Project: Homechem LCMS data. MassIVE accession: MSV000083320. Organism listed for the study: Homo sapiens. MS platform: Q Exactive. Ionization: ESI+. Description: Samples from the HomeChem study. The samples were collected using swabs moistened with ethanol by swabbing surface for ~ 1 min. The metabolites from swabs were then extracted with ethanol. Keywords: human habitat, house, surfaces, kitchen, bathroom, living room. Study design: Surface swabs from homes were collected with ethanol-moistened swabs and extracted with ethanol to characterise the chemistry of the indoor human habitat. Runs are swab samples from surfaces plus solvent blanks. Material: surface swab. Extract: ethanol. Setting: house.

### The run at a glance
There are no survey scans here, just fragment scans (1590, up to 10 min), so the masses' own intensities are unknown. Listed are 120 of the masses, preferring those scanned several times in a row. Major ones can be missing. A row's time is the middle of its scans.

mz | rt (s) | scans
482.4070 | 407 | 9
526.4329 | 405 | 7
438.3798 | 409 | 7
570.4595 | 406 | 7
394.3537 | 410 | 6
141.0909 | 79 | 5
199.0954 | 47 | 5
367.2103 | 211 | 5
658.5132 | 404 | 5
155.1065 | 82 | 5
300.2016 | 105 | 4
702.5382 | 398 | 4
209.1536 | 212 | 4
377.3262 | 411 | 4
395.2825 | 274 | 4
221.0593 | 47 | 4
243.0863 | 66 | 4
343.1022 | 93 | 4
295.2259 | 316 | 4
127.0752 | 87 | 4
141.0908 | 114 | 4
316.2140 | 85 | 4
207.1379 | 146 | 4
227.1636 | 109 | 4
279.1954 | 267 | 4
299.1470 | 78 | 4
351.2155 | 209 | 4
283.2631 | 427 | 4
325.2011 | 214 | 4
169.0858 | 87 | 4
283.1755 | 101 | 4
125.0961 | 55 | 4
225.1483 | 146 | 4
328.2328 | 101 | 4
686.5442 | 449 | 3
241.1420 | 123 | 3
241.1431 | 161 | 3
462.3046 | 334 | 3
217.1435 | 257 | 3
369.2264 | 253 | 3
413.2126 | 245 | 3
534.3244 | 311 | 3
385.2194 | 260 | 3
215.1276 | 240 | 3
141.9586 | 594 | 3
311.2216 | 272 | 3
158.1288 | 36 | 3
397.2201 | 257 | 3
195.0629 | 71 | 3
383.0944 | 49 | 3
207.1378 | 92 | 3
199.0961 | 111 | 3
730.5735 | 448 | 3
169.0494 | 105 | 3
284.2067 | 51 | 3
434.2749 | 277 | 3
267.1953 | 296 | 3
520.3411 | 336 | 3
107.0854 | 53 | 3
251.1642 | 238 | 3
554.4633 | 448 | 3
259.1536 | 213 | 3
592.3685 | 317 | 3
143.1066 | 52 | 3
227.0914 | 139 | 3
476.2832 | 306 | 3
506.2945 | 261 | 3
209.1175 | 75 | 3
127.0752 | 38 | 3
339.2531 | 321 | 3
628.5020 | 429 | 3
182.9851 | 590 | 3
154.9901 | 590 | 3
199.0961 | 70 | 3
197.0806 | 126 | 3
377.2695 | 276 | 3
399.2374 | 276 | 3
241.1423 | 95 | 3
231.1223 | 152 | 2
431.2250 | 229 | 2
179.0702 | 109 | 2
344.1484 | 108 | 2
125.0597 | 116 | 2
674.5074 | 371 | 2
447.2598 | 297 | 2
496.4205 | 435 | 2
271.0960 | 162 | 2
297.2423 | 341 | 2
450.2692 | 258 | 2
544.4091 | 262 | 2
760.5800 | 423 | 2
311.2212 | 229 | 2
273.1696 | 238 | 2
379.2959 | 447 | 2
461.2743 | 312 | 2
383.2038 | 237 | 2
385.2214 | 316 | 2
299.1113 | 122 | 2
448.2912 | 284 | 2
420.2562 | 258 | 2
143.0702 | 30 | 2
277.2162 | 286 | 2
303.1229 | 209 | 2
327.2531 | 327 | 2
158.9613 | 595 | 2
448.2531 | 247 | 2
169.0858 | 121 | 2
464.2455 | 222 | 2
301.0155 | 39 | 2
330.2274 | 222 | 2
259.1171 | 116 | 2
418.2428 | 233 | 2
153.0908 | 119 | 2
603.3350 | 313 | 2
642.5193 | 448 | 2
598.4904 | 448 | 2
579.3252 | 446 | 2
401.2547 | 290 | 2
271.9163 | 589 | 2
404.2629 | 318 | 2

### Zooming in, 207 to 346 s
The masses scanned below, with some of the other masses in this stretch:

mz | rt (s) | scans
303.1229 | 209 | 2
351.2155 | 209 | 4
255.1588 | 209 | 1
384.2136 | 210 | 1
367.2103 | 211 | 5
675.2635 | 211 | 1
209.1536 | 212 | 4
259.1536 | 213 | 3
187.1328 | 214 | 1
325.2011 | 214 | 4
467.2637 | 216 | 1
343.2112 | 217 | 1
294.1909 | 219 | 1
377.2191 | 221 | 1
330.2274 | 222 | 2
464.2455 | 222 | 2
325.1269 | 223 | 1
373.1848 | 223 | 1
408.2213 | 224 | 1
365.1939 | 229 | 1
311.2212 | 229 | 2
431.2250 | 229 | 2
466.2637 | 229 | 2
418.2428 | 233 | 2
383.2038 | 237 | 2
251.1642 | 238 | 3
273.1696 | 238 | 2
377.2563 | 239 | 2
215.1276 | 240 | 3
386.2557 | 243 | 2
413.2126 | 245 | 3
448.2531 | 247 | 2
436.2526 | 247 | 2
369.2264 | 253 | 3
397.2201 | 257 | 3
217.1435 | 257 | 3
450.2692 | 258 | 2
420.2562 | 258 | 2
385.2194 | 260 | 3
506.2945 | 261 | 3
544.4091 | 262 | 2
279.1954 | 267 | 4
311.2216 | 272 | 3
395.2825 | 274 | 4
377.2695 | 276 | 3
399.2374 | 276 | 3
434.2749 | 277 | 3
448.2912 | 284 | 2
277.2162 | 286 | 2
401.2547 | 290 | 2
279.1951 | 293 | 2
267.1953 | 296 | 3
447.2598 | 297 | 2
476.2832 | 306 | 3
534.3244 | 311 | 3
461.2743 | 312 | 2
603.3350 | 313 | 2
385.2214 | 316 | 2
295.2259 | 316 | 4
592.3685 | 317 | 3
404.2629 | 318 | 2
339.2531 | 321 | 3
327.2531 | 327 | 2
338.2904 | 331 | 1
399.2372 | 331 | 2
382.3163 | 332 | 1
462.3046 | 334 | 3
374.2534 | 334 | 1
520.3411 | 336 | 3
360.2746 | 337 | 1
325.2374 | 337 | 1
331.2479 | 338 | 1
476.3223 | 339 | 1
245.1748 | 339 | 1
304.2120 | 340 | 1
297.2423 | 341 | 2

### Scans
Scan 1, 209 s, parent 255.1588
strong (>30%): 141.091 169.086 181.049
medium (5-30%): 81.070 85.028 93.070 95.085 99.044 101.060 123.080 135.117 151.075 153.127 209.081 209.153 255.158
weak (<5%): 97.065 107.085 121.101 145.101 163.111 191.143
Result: C14H23O4+; most likely C14H22O4 as [M+H]+. No structure assigned.
Assigned peaks: 255.158 precursor; 209.153 C13H21O2+; 169.086 C9H13O3+; 153.127 C10H17O+; 151.075 C9H11O2+; 141.091 C8H13O2+; 135.117 C10H15+; 121.101 C9H13+; 107.085 C8H11+; 101.060 C5H9O2+; 99.044 C5H7O2+; 95.085 C7H11+; 93.070 C7H9+; 85.028 C4H5O2+; 81.070 C6H9+

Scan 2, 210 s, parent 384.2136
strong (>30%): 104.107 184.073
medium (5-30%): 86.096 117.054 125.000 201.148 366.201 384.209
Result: A weak lead: LPC 8:0, C16H34NO7P, [M+H]+.
Assigned peaks: 201.148 C11H21O3+; 184.073 C5H15NO4P+; 125.000 C2H6O4P+; 117.054 C5H9O3+; 104.107 C5H14NO+; 86.096 C5H12N+

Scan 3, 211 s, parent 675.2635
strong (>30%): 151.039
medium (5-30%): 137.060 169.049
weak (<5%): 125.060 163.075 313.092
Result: Tentatively COc1cc(CC(CO)C(CO)Cc2ccc(OC3OC(COC(=O)c4ccc(O)c(OC)c4)C(O)C(O)C3O)c(OC)c2)ccc1O or a related isomer (C34H42O14, [M+H]+).
Assigned peaks: 313.092 C14H17O8+; 169.049 C8H9O4+; 163.075 C10H11O2+; 151.039 C8H7O3+; 137.060 C8H9O2+; 125.060 C7H9O2+
Ranked candidates for C34H42O14 [M+H]+: COc1cc(CC(CO)C(CO)Cc2ccc(OC3OC(COC(=O)c4ccc(O)c(OC)c4)C(O)C(O)C3O)c(OC)c2)ccc1O 0.41; none of these 0.59

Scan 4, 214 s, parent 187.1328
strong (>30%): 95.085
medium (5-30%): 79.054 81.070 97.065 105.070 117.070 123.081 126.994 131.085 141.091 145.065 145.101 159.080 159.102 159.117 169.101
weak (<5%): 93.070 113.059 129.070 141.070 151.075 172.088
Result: C10H19O3+; most likely C10H18O3 as [M+H]+. No structure assigned.
Assigned peaks: 159.102 C8H15O3+; 141.091 C8H13O2+; 117.070 C9H9+; 113.059 C6H9O2+; 105.070 C8H9+; 97.065 C6H9O+; 95.085 C7H11+; 81.070 C6H9+; 79.054 C6H7+

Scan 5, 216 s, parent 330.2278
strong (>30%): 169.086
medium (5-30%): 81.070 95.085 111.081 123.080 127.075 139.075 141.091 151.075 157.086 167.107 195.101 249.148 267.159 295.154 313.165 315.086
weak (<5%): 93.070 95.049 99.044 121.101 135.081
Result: C17H32NO5+; most likely C17H28O5 as [M+NH4]+. No structure assigned.
Assigned peaks: 267.159 C15H23O4+; 249.148 C15H21O3+; 169.086 C9H13O3+; 167.107 C10H15O2+; 157.086 C8H13O3+; 151.075 C9H11O2+; 141.091 C8H13O2+; 139.075 C8H11O2+; 127.075 C7H11O2+; 121.101 C9H13+; 111.081 C7H11O+; 99.044 C5H7O2+; 95.085 C7H11+; 81.070 C6H9+

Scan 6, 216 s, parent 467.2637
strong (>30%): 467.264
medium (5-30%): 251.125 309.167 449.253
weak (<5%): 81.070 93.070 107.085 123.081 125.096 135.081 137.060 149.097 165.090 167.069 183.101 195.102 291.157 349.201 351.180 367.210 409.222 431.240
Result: Losses from the precursor: H2O to 449.253. Small ions: 107.085 C8H11+, 93.070 C7H9+, 81.070 C6H9+.

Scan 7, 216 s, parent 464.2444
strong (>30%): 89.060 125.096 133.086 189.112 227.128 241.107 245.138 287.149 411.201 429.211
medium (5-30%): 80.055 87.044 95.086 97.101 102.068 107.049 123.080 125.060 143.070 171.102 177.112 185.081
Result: Small ions: 171.102 C9H15O3+, 143.070 C7H11O3+, 133.086 C6H13O3+, 125.060 C7H9O2+, 107.049 C7H7O+, 97.101 C7H13+, 95.086 C7H11+, 89.060 C4H9O2+, 87.044 C4H7O2+. Often a marker: 133.086 (polyethylene glycol unit), 89.060 (polyethylene glycol unit); isomers are possible.

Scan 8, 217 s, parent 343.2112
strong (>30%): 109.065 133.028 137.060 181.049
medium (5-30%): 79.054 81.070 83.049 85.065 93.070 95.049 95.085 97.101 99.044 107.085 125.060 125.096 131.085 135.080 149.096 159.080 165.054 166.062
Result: Best ion formula, uncertain: C18H31O6+. This ion alone may not settle the call.
Assigned peaks: 181.049 C9H9O4+; 166.062 C9H10O3+•; 165.054 C9H9O3+; 159.080 C11H11O+; 149.096 C10H13O+; 137.060 C8H9O2+; 133.028 C8H5O2+; 131.085 C10H11+; 125.060 C7H9O2+; 109.065 C7H9O+; 107.085 C8H11+; 99.044 C5H7O2+; 97.101 C7H13+; 95.085 C7H11+; 95.049 C6H7O+; 93.070 C7H9+; 85.065 C5H9O+; 83.049 C5H7O+; 81.070 C6H9+; 79.054 C6H7+

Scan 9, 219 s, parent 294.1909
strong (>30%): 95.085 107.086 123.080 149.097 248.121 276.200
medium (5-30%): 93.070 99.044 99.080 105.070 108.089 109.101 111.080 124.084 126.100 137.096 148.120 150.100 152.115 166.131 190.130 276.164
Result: Best ion formula, uncertain: C13H28NO6+. A better scan would help confirm this.

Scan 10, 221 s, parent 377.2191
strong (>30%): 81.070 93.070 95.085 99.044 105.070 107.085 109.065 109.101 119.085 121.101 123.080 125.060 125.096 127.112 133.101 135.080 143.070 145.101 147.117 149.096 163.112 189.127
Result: Small ions: 163.112 C11H15O+, 149.096 C10H13O+, 147.117 C11H15+, 145.101 C11H13+, 143.070 C7H11O3+, 133.101 C10H13+, 127.112 C8H15O+, 125.060 C7H9O2+, 121.101 C9H13+, 119.085 C9H11+, 109.101 C8H13+, 109.065 C7H9O+, 107.085 C8H11+, 105.070 C8H9+, 99.044 C5H7O2+, 95.085 C7H11+, 93.070 C7H9+, 81.070 C6H9+.

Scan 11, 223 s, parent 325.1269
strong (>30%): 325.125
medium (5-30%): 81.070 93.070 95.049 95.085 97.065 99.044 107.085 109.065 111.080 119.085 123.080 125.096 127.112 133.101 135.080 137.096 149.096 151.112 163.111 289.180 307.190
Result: Losses from the precursor: C6H8O6 to 149.096. Small ions: 151.112 C10H15O+, 137.096 C9H13O+, 133.101 C10H13+, 127.112 C8H15O+, 119.085 C9H11+, 111.080 C7H11O+, 109.065 C7H9O+, 107.085 C8H11+, 99.044 C5H7O2+, 97.065 C6H9O+, 95.085 C7H11+, 95.049 C6H7O+, 93.070 C7H9+, 81.070 C6H9+.

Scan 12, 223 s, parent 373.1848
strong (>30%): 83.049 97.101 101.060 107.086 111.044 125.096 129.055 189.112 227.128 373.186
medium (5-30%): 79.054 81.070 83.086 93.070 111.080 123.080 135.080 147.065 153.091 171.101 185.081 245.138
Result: Best ion formula, uncertain: C18H29O8+. This ion alone may not settle the call.
Assigned peaks: 373.186 precursor; 245.138 C12H21O5+; 227.128 C12H19O4+; 189.112 C9H17O4+; 185.081 C9H13O4+; 171.101 C9H15O3+; 153.091 C9H13O2+; 147.065 C6H11O4+; 129.055 C6H9O3+; 111.080 C7H11O+; 111.044 C6H7O2+; 107.086 C8H11+; 101.060 C5H9O2+; 97.101 C7H13+; 93.070 C7H9+; 83.086 C6H11+; 83.049 C5H7O+; 81.070 C6H9+; 79.054 C6H7+

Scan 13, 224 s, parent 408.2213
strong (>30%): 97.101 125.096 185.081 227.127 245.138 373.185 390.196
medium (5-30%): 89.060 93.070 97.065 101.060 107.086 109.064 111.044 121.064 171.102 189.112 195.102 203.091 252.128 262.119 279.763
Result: Best ion formula, uncertain: C18H34NO9+.
Assigned peaks: 373.185 C18H29O8+; 262.119 C15H18O4+•; 245.138 C12H21O5+; 227.127 C12H19O4+; 203.091 C9H15O5+; 195.102 C11H15O3+; 189.112 C9H17O4+; 185.081 C9H13O4+; 171.102 C9H15O3+; 121.064 C8H9O+; 111.044 C6H7O2+; 109.064 C7H9O+; 107.086 C8H11+; 101.060 C5H9O2+; 97.101 C7H13+; 97.065 C6H9O+; 93.070 C7H9+; 89.060 C4H9O2+

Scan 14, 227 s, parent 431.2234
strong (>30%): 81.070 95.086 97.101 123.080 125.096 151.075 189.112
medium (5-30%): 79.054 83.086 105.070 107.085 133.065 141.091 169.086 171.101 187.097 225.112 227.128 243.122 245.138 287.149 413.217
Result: Tentative formulas, best first: C16H35N2O11+ 0.35. Small ions: 171.101 C9H15O3+, 141.091 C8H13O2+, 107.085 C8H11+, 105.070 C8H9+, 97.101 C7H13+, 95.086 C7H11+, 83.086 C6H11+, 81.070 C6H9+, 79.054 C6H7+.

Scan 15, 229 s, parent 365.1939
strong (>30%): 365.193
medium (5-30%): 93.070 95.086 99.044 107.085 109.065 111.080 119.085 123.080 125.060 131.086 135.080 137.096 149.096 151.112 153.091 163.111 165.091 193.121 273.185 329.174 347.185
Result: Small ions: 163.111 C11H15O+, 153.091 C9H13O2+, 151.112 C10H15O+, 149.096 C10H13O+, 137.096 C9H13O+, 131.086 C10H11+, 125.060 C7H9O2+, 119.085 C9H11+, 111.080 C7H11O+, 109.065 C7H9O+, 107.085 C8H11+, 99.044 C5H7O2+, 95.086 C7H11+, 93.070 C7H9+.

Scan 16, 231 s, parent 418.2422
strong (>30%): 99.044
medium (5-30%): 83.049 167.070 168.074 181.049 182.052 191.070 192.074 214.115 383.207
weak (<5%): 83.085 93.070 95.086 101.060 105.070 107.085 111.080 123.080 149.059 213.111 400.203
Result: Tentative formulas, best first: C20H36NO8+ 0.11. Small ions: 99.044 C5H7O2+, 83.049 C5H7O+.

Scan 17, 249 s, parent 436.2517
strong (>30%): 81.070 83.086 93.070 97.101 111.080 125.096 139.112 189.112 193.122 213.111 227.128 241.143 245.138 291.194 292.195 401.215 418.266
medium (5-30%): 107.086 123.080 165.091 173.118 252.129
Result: Best ion formula, uncertain: C20H38NO9+. A better scan would help confirm this.
Assigned peaks: 245.138 C12H21O5+; 241.143 C13H21O4+; 227.128 C12H19O4+; 213.111 C11H17O4+; 193.122 C12H17O2+; 189.112 C9H17O4+; 173.118 C9H17O3+; 165.091 C10H13O2+; 139.112 C9H15O+; 111.080 C7H11O+; 107.086 C8H11+; 97.101 C7H13+; 93.070 C7H9+; 83.086 C6H11+; 81.070 C6H9+
Ranked candidates for C20H34O9 [M+NH4]+: (AA-BD)2 linear, O=C(O)CCCCC(=O)OCCCCOC(=O)CCCCC(=O)OCCCCO 0.32; none of these 0.68

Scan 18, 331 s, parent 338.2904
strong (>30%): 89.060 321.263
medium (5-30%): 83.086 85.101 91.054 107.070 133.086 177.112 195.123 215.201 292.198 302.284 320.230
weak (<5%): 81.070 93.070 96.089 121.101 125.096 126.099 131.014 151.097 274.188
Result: C17H40NO5+; most likely C17H36O5 as [M+NH4]+. No structure assigned.
Assigned peaks: 321.263 C17H37O5+; 195.123 C8H19O5+; 121.101 C9H13+; 107.070 C4H11O3+; 91.054 C7H7+; 85.101 C6H13+; 83.086 C6H11+
Ranked candidates for C17H36O5 [M+NH4]+: 2-[2-[2-(2-nonoxyethoxy)ethoxy]ethoxy]ethanol, CCCCCCCCCOCCOCCOCCOCCO 0.34; 2-[2-[2-[2-(7-methyloctoxy)ethoxy]ethoxy]ethoxy]ethanol, CC(C)CCCCCCOCCOCCOCCOCCO 0.06; none of these 0.60

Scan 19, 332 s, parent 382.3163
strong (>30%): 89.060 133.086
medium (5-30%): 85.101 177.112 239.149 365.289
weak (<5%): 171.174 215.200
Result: C19H44NO6+; most likely C19H40O6 as [M+NH4]+. No structure assigned. Likely class: Organooxygen compounds.
Assigned peaks: 365.289 C19H41O6+; 239.149 C10H23O6+; 177.112 C8H17O4+; 133.086 C6H13O3+; 89.060 C4H9O2+; 85.101 C6H13+

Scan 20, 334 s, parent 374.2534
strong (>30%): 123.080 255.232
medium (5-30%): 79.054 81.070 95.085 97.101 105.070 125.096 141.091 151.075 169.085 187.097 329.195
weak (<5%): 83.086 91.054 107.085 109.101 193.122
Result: Best ion formula, uncertain: C19H36NO6+. This ion alone may not settle the call.
Assigned peaks: 329.195 C17H29O6+; 255.232 C16H31O2+; 187.097 C9H15O4+; 169.085 C9H13O3+; 151.075 C9H11O2+; 141.091 C8H13O2+; 107.085 C8H11+; 105.070 C8H9+; 97.101 C7H13+; 95.085 C7H11+; 81.070 C6H9+; 79.054 C6H7+

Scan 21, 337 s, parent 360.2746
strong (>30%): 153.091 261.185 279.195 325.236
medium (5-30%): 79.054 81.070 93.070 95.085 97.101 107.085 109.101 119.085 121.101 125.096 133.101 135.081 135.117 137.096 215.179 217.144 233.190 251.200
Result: Best ion formula, uncertain: C19H38NO5+.
Assigned peaks: 325.236 C19H33O4+; 279.195 C17H27O3+; 261.185 C17H25O2+; 251.200 C16H27O2+; 233.190 C16H25O+; 217.144 C11H21O4+; 215.179 C16H23+; 153.091 C9H13O2+; 137.096 C9H13O+; 135.117 C10H15+; 133.101 C10H13+; 121.101 C9H13+; 119.085 C9H11+; 109.101 C8H13+; 107.085 C8H11+; 97.101 C7H13+; 95.085 C7H11+; 93.070 C7H9+; 81.070 C6H9+; 79.054 C6H7+

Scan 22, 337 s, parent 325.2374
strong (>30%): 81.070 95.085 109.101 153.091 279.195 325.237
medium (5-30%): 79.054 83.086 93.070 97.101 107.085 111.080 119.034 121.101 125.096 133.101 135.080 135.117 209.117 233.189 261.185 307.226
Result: Ion formula C19H33O4+; adduct and structure open.
Assigned peaks: 325.237 precursor; 307.226 C19H31O3+; 279.195 C17H27O3+; 261.185 C17H25O2+; 233.189 C16H25O+; 209.117 C12H17O3+; 153.091 C9H13O2+; 135.117 C10H15+; 133.101 C10H13+; 121.101 C9H13+; 119.034 C4H7O4+; 111.080 C7H11O+; 109.101 C8H13+; 107.085 C8H11+; 97.101 C7H13+; 95.085 C7H11+; 93.070 C7H9+; 83.086 C6H11+; 81.070 C6H9+; 79.054 C6H7+

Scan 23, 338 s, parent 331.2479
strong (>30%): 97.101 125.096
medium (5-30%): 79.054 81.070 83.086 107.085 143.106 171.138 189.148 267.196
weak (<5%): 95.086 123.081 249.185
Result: C18H35O5+; most likely C18H34O5 as [M+H]+. No structure assigned. Likely class: Fatty Acyls.
Assigned peaks: 267.196 C16H27O3+; 249.185 C16H25O2+; 189.148 C10H21O3+; 171.138 C10H19O2+; 143.106 C8H15O2+; 107.085 C8H11+; 97.101 C7H13+; 83.086 C6H11+; 81.070 C6H9+; 79.054 C6H7+
Ranked candidates for C18H34O5 [M+H]+: CCOC(=O)CCCCCCCOC(=O)CCCCCCCO (in silico) 0.09; O=C(O)CCCCCCCCCOC(=O)CCCCCCCO (in silico) 0.03; none of these 0.88

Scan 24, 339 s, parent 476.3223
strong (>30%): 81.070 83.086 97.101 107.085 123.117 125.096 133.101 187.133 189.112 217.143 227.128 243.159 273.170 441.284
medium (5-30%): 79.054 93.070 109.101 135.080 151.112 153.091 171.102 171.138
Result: C24H46NO8+; most likely C24H42O8 as [M+NH4]+. No structure assigned. Likely class: Glycerolipids.
Assigned peaks: 441.284 C24H41O7+; 273.170 C14H25O5+; 243.159 C13H23O4+; 227.128 C12H19O4+; 217.143 C11H21O4+; 189.112 C9H17O4+; 187.133 C10H19O3+; 171.138 C10H19O2+; 171.102 C9H15O3+; 153.091 C9H13O2+; 151.112 C10H15O+; 133.101 C10H13+; 123.117 C9H15+; 109.101 C8H13+; 107.085 C8H11+; 97.101 C7H13+; 93.070 C7H9+; 83.086 C6H11+; 81.070 C6H9+; 79.054 C6H7+

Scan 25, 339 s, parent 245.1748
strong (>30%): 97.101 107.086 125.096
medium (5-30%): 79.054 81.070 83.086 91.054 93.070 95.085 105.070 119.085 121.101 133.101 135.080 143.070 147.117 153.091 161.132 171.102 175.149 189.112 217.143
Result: C13H24O4, [M+H]+: Diethyl azelate or an isomer (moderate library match). CCOC(=O)CCCCCCCC(=O)OCC.
Assigned peaks: 217.143 C11H21O4+; 171.102 C9H15O3+; 107.086 C8H11+; 97.101 C7H13+; 95.085 C7H11+; 93.070 C7H9+; 91.054 C7H7+; 83.086 C6H11+; 81.070 C6H9+

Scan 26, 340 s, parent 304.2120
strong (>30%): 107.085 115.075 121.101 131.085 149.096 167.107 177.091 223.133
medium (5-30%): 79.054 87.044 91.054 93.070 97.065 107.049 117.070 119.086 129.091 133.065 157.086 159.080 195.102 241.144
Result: C15H30NO5+; most likely C15H26O5 as [M+NH4]+. No structure assigned.
Assigned peaks: 241.144 C13H21O4+; 223.133 C13H19O3+; 167.107 C10H15O2+; 159.080 C11H11O+; 157.086 C8H13O3+; 149.096 C10H13O+; 133.065 C9H9O+; 131.085 C10H11+; 129.091 C7H13O2+; 121.101 C9H13+; 119.086 C9H11+; 117.070 C9H9+; 115.075 C6H11O2+; 107.085 C8H11+; 107.049 C7H7O+; 97.065 C6H9O+; 93.070 C7H9+; 91.054 C7H7+; 87.044 C4H7O2+; 79.054 C6H7+
Ranked candidates for C15H26O5 [M+NH4]+: diethyl 6-oxoundecanedioate, CCOC(=O)CCCCC(=O)CCCCC(=O)OCC 0.18; none of these 0.82

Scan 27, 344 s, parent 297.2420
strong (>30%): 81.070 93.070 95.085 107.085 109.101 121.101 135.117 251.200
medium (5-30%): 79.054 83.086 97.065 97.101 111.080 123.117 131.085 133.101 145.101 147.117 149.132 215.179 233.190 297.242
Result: C18H33O3+; most likely C18H32O3 as [M+H]+. No structure assigned.
Assigned peaks: 297.242 precursor; 251.200 C16H27O2+; 233.190 C16H25O+; 215.179 C16H23+; 149.132 C11H17+; 147.117 C11H15+; 145.101 C11H13+; 135.117 C10H15+; 133.101 C10H13+; 131.085 C10H11+; 123.117 C9H15+; 121.101 C9H13+; 111.080 C7H11O+; 109.101 C8H13+; 107.085 C8H11+; 97.101 C7H13+; 97.065 C6H9O+; 95.085 C7H11+; 93.070 C7H9+; 83.086 C6H11+; 81.070 C6H9+; 79.054 C6H7+

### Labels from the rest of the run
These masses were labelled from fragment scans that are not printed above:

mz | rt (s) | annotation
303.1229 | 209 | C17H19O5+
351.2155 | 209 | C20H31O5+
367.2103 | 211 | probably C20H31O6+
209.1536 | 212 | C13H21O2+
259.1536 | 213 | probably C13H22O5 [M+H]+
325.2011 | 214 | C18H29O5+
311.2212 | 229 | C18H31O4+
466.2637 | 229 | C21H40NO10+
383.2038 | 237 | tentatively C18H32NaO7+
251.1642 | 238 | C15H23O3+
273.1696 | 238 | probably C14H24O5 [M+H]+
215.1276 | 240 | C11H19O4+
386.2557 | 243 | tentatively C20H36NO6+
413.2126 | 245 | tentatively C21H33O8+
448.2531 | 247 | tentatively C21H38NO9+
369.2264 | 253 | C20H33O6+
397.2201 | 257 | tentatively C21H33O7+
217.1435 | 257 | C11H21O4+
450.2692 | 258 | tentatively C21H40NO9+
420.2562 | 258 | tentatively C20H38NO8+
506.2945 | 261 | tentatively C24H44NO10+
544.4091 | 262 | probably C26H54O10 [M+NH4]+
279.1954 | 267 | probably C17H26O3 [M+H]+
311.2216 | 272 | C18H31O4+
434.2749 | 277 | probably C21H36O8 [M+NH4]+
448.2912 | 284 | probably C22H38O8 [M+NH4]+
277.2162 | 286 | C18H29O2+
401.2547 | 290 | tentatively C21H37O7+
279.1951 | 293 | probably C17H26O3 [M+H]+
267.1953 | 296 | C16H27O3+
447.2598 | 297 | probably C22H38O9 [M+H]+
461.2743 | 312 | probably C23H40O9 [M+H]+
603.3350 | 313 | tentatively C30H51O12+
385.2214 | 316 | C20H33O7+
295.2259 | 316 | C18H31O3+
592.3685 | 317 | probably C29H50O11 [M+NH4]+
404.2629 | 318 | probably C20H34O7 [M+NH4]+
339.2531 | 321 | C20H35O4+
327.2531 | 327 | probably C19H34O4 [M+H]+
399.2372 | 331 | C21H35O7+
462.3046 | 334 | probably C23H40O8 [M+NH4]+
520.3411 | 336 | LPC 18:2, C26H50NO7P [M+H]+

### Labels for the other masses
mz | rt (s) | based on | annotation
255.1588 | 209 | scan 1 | probably C14H22O4 [M+H]+
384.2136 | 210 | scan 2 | tentatively LPC 8:0, C16H34NO7P [M+H]+
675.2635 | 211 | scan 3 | tentatively COc1cc(CC(CO)C(CO)Cc2ccc(OC3OC(COC(=O)c4ccc(O)c(OC)c4)C(O)C(O)C3O)c(OC)c2)ccc1O or an isomer, C34H42O14 [M+H]+
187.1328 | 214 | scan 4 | probably C10H18O3 [M+H]+
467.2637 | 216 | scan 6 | not assigned
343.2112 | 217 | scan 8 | tentatively C18H31O6+
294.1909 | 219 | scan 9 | tentatively C13H28NO6+
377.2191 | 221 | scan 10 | not assigned
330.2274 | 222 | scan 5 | probably C17H28O5 [M+NH4]+
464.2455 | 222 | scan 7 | not assigned
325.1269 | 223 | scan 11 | not assigned
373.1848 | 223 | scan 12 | tentatively C18H29O8+
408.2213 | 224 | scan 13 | tentatively C18H34NO9+
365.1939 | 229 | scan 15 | not assigned
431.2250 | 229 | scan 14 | not assigned
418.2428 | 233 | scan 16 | not assigned
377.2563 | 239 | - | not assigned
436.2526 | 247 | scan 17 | tentatively C20H38NO9+
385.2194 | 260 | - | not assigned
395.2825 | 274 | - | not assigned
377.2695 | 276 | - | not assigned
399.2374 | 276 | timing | probably [M+H-H2O]+ of the molecule that gives 434.2749 (C21H36O8)
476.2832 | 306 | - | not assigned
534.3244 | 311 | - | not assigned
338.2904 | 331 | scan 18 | probably C17H36O5 [M+NH4]+, in a PEG-type series, so probably a contaminant
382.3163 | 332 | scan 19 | probably C19H40O6 [M+NH4]+, in a PEG-type series, so probably a contaminant
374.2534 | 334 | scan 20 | tentatively C19H36NO6+
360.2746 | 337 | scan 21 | tentatively C19H38NO5+
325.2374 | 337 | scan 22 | C19H33O4+
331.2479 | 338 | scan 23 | probably C18H34O5 [M+H]+
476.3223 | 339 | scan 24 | probably C24H42O8 [M+NH4]+
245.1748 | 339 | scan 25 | tentatively Diethyl azelate or an isomer, C13H24O4 [M+H]+, usually a lab contaminant
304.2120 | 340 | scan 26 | probably C15H26O5 [M+NH4]+
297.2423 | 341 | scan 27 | probably C18H32O3 [M+H]+

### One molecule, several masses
- At 277 s, 2 masses probably come from one molecule, C21H36O8: 434.2749 [M+NH4]+ and 399.2374 [M+H-H2O]+.